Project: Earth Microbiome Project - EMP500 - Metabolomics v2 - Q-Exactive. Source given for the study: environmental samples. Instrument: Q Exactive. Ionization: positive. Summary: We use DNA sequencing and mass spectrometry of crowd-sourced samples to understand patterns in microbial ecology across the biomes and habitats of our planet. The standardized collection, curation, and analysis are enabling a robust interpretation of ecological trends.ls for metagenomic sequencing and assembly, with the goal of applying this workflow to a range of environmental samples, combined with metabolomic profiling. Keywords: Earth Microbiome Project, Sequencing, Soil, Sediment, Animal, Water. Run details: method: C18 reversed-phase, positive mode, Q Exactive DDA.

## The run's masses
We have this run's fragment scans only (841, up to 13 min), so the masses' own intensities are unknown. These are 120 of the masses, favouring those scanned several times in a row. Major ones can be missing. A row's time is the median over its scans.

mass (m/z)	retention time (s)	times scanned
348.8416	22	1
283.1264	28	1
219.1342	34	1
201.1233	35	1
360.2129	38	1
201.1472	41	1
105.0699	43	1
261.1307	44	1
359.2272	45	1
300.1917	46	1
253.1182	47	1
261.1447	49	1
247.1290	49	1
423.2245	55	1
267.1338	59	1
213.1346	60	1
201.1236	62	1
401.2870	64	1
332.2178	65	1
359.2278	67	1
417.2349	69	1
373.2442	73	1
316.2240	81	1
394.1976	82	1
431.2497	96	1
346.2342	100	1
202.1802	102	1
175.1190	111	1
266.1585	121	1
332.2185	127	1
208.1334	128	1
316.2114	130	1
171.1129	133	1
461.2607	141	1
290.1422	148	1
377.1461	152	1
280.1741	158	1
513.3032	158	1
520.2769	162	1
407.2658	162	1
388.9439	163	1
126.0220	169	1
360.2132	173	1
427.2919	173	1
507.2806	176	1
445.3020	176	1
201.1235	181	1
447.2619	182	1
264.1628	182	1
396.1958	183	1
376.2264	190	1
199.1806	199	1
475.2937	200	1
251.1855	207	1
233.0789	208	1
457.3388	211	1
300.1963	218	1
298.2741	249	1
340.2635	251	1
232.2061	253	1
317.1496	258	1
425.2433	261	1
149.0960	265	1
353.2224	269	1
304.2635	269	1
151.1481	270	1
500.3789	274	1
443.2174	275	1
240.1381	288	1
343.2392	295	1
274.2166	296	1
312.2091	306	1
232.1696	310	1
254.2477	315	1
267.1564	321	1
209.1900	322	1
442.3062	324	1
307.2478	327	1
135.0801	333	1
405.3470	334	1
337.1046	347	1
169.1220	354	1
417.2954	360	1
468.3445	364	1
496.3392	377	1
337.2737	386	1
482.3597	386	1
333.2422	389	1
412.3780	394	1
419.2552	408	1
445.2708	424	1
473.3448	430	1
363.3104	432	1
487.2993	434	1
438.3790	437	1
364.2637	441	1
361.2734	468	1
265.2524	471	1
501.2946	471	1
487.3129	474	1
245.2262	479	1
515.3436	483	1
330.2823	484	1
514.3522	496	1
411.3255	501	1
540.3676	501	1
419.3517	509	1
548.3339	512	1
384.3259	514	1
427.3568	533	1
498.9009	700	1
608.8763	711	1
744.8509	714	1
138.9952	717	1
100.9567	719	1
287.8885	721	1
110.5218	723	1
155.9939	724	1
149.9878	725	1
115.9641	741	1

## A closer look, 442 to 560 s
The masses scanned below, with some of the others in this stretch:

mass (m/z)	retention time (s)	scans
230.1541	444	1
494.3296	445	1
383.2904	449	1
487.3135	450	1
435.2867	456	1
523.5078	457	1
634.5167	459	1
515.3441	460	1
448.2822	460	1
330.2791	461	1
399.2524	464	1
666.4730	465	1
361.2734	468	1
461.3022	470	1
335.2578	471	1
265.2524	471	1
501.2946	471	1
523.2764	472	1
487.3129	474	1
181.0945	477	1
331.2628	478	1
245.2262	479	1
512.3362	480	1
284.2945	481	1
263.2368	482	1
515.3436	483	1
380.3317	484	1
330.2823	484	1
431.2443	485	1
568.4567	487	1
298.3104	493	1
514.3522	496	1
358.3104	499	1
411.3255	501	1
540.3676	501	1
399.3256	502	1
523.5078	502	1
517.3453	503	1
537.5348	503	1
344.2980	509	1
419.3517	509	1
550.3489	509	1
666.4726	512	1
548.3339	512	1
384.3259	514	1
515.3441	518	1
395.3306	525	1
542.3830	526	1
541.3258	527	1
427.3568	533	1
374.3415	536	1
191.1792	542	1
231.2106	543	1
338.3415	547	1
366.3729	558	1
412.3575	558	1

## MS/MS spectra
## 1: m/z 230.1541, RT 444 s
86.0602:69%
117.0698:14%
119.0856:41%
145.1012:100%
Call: The ion is C15H20NO+. Confidence 0.99.
Fragment ions: m/z 145.1012 C11H13+ loss of C4H7NO; m/z 119.0856 C9H11+; m/z 117.0698 C9H9+; m/z 86.0602 C4H8NO+

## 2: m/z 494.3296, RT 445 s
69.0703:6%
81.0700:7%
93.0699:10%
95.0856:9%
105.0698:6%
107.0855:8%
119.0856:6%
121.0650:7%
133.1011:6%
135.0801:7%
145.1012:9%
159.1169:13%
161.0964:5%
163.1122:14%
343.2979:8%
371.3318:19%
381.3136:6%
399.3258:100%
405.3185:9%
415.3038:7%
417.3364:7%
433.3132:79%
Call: Best ion formula, uncertain: C28H48NO4S+. Confidence 0.85.
Fragment ions: m/z 433.3132 C27H45O2S+ loss of CH3NO2; m/z 417.3364 C27H45O3+ loss of CH3NOS; m/z 415.3038 C27H43OS+ loss of CH5NO3; m/z 405.3185 C26H45OS+ loss of C2H3NO3; m/z 399.3258 C27H43O2+ loss of CH5NO2S; m/z 381.3136 C27H41O+; m/z 371.3318 C26H43O+; m/z 163.1122 C11H15O+; m/z 161.0964 C11H13O+; m/z 159.1169 C12H15+; m/z 145.1012 C11H13+; m/z 135.0801 C9H11O+; m/z 133.1011 C10H13+; m/z 121.0650 C8H9O+; m/z 119.0856 C9H11+; m/z 107.0855 C8H11+; m/z 105.0698 C8H9+; m/z 95.0856 C7H11+; m/z 93.0699 C7H9+; m/z 81.0700 C6H9+; m/z 69.0703 C5H9+

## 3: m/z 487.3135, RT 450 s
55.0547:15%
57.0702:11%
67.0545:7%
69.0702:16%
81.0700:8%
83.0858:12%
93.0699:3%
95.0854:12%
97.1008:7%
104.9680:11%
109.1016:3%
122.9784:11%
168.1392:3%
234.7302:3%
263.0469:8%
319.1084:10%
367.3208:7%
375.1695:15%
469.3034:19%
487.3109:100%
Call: Precursor loses H2O to 469.3034. By mass alone: 109.1016 C8H13+, 97.1008 C7H13+, 95.0854 C7H11+, 93.0699 C7H9+, 83.0858 C6H11+, 81.0700 C6H9+, 69.0702 C5H9+, 67.0545 C5H7+, 57.0702 C4H9+, 55.0547 C4H7+.

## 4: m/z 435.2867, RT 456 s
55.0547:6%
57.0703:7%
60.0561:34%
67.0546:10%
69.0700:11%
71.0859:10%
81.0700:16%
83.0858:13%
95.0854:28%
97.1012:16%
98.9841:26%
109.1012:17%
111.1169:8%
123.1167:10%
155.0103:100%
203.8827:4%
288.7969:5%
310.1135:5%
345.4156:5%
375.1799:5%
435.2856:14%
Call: Best ion formula, uncertain: C22H44O6P+. Confidence 0.67.
Fragment ions: m/z 435.2856 precursor; m/z 155.0103 C3H8O5P+; m/z 123.1167 C9H15+; m/z 111.1169 C8H15+; m/z 109.1012 C8H13+; m/z 98.9841 H4O4P+; m/z 97.1012 C7H13+; m/z 95.0854 C7H11+; m/z 83.0858 C6H11+; m/z 81.0700 C6H9+; m/z 71.0859 C5H11+; m/z 69.0700 C5H9+; m/z 67.0546 C5H7+; m/z 57.0703 C4H9+; m/z 55.0547 C4H7+

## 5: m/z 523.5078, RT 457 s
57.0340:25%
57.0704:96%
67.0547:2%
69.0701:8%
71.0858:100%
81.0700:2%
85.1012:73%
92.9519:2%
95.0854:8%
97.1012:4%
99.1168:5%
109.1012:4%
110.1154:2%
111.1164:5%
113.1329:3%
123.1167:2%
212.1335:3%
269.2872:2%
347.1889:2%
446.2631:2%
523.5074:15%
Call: Best ion formula, uncertain: C34H67O3+. Confidence 0.62.
Fragment ions: m/z 523.5074 precursor; m/z 111.1164 C8H15+; m/z 109.1012 C8H13+; m/z 99.1168 C7H15+; m/z 95.0854 C7H11+; m/z 85.1012 C6H13+; m/z 71.0858 C5H11+; m/z 69.0701 C5H9+; m/z 57.0704 C4H9+; m/z 57.0340 C3H5O+

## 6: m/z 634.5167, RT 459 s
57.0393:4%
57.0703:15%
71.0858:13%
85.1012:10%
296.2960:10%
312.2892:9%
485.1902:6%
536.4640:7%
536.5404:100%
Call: Probably CerP 35:0;O2, C35H72NO6P, as [M+H]+. Confidence 0.85.
Fragment ions: m/z 536.5404 C35H70NO2+ loss of H3PO4; m/z 312.2892 C19H38NO2+; m/z 296.2960 C19H38NO+; m/z 85.1012 C6H13+; m/z 71.0858 C5H11+; m/z 57.0703 C4H9+

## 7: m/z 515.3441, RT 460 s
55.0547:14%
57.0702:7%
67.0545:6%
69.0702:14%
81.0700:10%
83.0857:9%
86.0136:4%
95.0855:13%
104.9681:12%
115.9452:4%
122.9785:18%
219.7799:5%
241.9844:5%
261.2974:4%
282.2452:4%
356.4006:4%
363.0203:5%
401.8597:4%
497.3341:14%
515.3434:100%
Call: Precursor loses H2O to 497.3341. By mass alone: 95.0855 C7H11+, 83.0857 C6H11+, 81.0700 C6H9+, 69.0702 C5H9+, 67.0545 C5H7+, 57.0702 C4H9+, 55.0547 C4H7+.

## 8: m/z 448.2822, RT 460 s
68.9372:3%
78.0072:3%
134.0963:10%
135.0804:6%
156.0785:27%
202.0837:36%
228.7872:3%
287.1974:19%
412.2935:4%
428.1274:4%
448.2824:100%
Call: Ion C27H39NNaO3+, likely [M+Na]+ of C27H39NO3; structure open. Confidence 0.73.
Fragment ions: m/z 448.2824 precursor; m/z 287.1974 C17H28NaO2+; m/z 202.0837 C10H13NNaO2+; m/z 156.0785 C9H11NNa+; m/z 135.0804 C9H11O+; m/z 134.0963 C9H12N+
Possible structures for C27H39NO3 [M+Na]+ (probability): Spongidepsin, C#CCCCC1CC(C)CCC(C)CC(C)C(=O)N(C)C(Cc2ccccc2)C(=O)O1, p=0.26; not listed, p=0.74

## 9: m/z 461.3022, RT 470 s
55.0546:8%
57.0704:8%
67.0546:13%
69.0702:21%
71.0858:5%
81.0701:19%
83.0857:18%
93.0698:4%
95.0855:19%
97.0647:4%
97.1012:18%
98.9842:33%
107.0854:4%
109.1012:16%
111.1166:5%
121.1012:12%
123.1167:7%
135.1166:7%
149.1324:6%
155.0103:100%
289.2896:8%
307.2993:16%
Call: Best ion formula, uncertain: C29H42NaO3+. This ion alone may not settle the call. Confidence 0.71.
Fragment ions: m/z 307.2993 C21H39O+; m/z 289.2896 C21H37+; m/z 149.1324 C11H17+; m/z 135.1166 C10H15+; m/z 123.1167 C9H15+; m/z 121.1012 C9H13+; m/z 111.1166 C8H15+; m/z 109.1012 C8H13+; m/z 107.0854 C8H11+; m/z 97.1012 C7H13+; m/z 97.0647 C6H9O+; m/z 95.0855 C7H11+; m/z 93.0698 C7H9+; m/z 83.0857 C6H11+; m/z 81.0701 C6H9+; m/z 71.0858 C5H11+; m/z 69.0702 C5H9+; m/z 67.0546 C5H7+; m/z 57.0704 C4H9+; m/z 55.0546 C4H7+

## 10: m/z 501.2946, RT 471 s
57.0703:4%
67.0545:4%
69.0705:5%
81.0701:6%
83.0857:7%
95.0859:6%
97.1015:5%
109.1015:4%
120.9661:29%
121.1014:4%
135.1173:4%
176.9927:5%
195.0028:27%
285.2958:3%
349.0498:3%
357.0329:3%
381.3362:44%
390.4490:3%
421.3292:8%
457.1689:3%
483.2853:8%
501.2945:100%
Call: Precursor loses H2O to 483.2853, HPO3 to 421.3292. By mass alone: 135.1173 C10H15+, 121.1014 C9H13+, 109.1015 C8H13+, 97.1015 C7H13+, 95.0859 C7H11+, 83.0857 C6H11+, 81.0701 C6H9+, 69.0705 C5H9+, 67.0545 C5H7+, 57.0703 C4H9+.

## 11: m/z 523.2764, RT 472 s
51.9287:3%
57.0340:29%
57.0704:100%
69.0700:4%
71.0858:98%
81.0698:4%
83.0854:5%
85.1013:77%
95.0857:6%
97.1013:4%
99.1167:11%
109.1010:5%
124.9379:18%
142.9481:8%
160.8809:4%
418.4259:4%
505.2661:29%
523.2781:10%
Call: Precursor loses H2O to 505.2661. Tentative formulas, best first: C24H43O12+, score 0.62; C25H39N4O8+, score 0.17; C35H40O2P+, score 0.09. If right, neutral C24H42O12, [M+H]+. Under C24H43O12+: fragment formulas: 505.2661 C24H41O11+, 109.1010 C8H13+, 99.1167 C7H15+, 95.0857 C7H11+, 85.1013 C6H13+, 83.0854 C6H11+, 81.0698 C6H9+, 71.0858 C5H11+, 69.0700 C5H9+, 57.0704 C4H9+, 57.0340 C3H5O+.

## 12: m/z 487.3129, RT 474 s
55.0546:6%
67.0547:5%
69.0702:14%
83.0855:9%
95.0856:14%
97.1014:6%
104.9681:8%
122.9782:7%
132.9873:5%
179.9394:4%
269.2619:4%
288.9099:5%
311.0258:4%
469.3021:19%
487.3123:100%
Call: Precursor loses H2O to 469.3021. By mass alone: 97.1014 C7H13+, 95.0856 C7H11+, 83.0855 C6H11+, 69.0702 C5H9+, 67.0547 C5H7+, 55.0546 C4H7+.

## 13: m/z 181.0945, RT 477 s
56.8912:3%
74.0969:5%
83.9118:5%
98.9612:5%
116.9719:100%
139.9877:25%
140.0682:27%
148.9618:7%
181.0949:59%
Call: Best ion formula, uncertain: C7H14N2NaO2+. Much of the strong signal is not assigned to this ion.

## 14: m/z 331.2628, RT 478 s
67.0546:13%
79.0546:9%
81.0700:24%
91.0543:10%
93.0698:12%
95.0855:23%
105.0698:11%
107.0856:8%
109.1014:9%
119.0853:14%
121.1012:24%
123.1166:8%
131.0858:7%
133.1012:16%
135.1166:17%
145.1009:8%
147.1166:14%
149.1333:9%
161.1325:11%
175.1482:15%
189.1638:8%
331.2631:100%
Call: Tentatively the lipid FA 22:4;O (C22H36O3, [M+H-H2O]+). Confidence 0.82.
Fragment ions: m/z 331.2631 precursor; m/z 189.1638 C14H21+; m/z 175.1482 C13H19+; m/z 161.1325 C12H17+; m/z 149.1333 C11H17+; m/z 147.1166 C11H15+; m/z 145.1009 C11H13+; m/z 135.1166 C10H15+; m/z 133.1012 C10H13+; m/z 131.0858 C10H11+; m/z 123.1166 C9H15+; m/z 121.1012 C9H13+; m/z 119.0853 C9H11+; m/z 109.1014 C8H13+; m/z 107.0856 C8H11+; m/z 105.0698 C8H9+; m/z 95.0855 C7H11+; m/z 93.0698 C7H9+; m/z 91.0543 C7H7+; m/z 81.0700 C6H9+; m/z 79.0546 C6H7+; m/z 67.0546 C5H7+

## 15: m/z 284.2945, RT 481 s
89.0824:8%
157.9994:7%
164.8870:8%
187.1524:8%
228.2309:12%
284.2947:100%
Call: Best ion formula, uncertain: C18H38NO+.

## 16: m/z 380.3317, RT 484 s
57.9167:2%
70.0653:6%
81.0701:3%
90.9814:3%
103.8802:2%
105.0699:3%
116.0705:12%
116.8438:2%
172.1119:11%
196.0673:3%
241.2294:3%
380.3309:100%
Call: By mass alone: 172.1119 C12H14N+, 116.0705 C5H10NO2+, 105.0699 C8H9+, 81.0701 C6H9+, 70.0653 C4H8N+. Often a marker: 70.0653 (proline immonium); isomers are possible.

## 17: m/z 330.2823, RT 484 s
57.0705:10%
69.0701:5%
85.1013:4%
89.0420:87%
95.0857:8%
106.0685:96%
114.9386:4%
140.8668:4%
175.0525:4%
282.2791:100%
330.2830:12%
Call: Precursor loses CH4S to 282.2791. Tentative formulas, best first: C19H40NOS+, score 0.78. If right, neutral C19H39NOS, [M+H]+. Under C19H40NOS+: assigned product ions: 282.2791 C18H36NO+, 106.0685 C4H12NS+, 95.0857 C7H11+, 89.0420 C4H9S+, 85.1013 C6H13+, 69.0701 C5H9+, 57.0705 C4H9+.

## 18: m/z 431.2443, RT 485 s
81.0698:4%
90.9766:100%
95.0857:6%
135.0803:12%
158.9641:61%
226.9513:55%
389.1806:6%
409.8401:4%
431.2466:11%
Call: By mass alone: 135.0803 C9H11O+, 95.0857 C7H11+.

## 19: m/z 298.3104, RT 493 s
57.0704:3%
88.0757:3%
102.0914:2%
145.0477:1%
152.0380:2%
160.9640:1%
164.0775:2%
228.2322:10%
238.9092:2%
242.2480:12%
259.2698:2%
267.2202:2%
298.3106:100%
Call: Tentatively Hexadecanoic acid propylamide, CCCCCCCCCCCCCCCC(=O)NCCC or a related isomer (C19H39NO, [M+H]+). Confidence 0.51.
Fragment ions: m/z 298.3106 precursor; m/z 242.2480 C15H32NO+ loss of C4H8; m/z 228.2322 C14H30NO+ loss of C5H10; m/z 102.0914 C5H12NO+; m/z 88.0757 C4H10NO+; m/z 57.0704 C4H9+

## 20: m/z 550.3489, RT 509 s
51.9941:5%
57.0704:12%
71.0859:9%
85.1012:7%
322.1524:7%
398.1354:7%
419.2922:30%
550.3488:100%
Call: Best ion formula, uncertain: C32H49NNaO5+. This ion alone may not settle the call. Confidence 0.88.
Fragment ions: m/z 550.3488 precursor; m/z 419.2922 C27H40NaO2+; m/z 85.1012 C6H13+; m/z 71.0859 C5H11+; m/z 57.0704 C4H9+; m/z 51.9941 C3O+•

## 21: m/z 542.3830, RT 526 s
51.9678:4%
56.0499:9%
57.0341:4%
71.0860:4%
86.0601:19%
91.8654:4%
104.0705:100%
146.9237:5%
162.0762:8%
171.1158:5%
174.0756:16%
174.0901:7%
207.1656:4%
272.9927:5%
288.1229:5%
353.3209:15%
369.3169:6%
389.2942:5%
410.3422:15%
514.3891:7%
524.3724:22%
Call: Best ion formula, uncertain: C33H52NO5+. Confidence 0.73.
Fragment ions: m/z 524.3724 C33H50NO4+ loss of H2O; m/z 514.3891 C32H52NO4+ loss of CO; m/z 410.3422 C28H44NO+; m/z 353.3209 C26H41+; m/z 288.1229 C16H18NO4+; m/z 174.0756 C7H12NO4+; m/z 162.0762 C6H12NO4+; m/z 104.0705 C4H10NO2+; m/z 86.0601 C4H8NO+; m/z 71.0860 C5H11+; m/z 57.0341 C3H5O+; m/z 56.0499 C3H6N+

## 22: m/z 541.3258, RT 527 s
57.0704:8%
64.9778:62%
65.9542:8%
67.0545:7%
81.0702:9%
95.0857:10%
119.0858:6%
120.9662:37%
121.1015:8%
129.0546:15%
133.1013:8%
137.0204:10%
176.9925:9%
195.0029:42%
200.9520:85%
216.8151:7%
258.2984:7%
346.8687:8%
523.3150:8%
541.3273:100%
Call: By mass alone: 133.1013 C10H13+, 129.0546 C6H9O3+, 121.1015 C9H13+, 119.0858 C9H11+, 95.0857 C7H11+, 81.0702 C6H9+, 67.0545 C5H7+, 57.0704 C4H9+.

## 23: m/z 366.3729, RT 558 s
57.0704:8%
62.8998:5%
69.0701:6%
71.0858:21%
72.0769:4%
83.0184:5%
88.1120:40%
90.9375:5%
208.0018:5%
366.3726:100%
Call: Ion C24H48NO+, likely [M+H]+ of C24H47NO; structure open. Confidence 0.87. Likely class: Fatty Acyls.
Fragment ions: m/z 366.3726 precursor; m/z 88.1120 C5H14N+; m/z 71.0858 C5H11+; m/z 69.0701 C5H9+; m/z 57.0704 C4H9+
Possible structures for C24H47NO [M+H]+ (probability): amylamine-C19:1, CCCCCCCCC=CCCCCCCCCC(=O)NCCCCC, p=0.28; not listed, p=0.72

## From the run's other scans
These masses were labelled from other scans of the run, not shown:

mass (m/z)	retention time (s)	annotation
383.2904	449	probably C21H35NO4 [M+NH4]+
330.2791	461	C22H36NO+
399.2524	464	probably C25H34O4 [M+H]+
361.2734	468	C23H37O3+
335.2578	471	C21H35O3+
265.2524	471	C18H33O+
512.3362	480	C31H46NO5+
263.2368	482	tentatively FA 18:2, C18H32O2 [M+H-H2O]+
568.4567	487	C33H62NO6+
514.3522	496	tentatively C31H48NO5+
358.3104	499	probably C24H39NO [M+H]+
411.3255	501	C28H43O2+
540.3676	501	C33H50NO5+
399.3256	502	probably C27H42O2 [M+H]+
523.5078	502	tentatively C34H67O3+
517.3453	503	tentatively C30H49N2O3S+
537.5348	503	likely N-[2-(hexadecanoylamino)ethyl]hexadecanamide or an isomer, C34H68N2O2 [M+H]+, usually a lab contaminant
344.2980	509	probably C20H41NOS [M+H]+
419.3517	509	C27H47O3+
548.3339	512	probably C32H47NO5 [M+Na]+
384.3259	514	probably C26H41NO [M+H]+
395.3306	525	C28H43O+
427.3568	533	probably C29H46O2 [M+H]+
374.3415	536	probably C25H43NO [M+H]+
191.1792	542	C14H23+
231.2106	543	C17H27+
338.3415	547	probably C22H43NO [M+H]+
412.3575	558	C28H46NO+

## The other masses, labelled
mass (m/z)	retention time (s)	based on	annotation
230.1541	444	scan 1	C15H20NO+
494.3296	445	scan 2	tentatively C28H48NO4S+
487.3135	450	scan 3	unknown
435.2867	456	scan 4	tentatively C22H44O6P+
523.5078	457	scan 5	tentatively C34H67O3+
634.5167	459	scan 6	likely CerP 35:0;O2, C35H72NO6P [M+H]+
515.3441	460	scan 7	unknown
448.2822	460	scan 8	probably C27H39NO3 [M+Na]+
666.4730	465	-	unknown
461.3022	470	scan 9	tentatively C29H42NaO3+
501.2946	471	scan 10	unknown
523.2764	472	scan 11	unknown
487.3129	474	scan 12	unknown
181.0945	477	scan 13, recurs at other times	tentatively C7H14N2NaO2+ (the spectrum may be mixed) (perhaps background, or a peak's tail)
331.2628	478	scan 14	tentatively FA 22:4;O, C22H36O3 [M+H-H2O]+
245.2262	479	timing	probably [M+H-2H2O]+ of the molecule that gives 263.2368 (tentatively FA 18:2)
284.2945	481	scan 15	tentatively C18H38NO+
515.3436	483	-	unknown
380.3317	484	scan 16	unknown
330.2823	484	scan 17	unknown
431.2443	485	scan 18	unknown
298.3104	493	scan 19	tentatively Hexadecanoic acid propylamide or an isomer, C19H39NO [M+H]+
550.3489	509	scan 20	tentatively C32H49NNaO5+
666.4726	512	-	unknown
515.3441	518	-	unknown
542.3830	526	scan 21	tentatively C33H52NO5+
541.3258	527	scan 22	unknown
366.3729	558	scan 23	probably C24H47NO [M+H]+

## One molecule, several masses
- At 482 s, 2 masses probably come from one molecule, tentatively FA 18:2 (C18H32O2): 263.2368 [M+H-H2O]+ and 245.2262 [M+H-2H2O]+.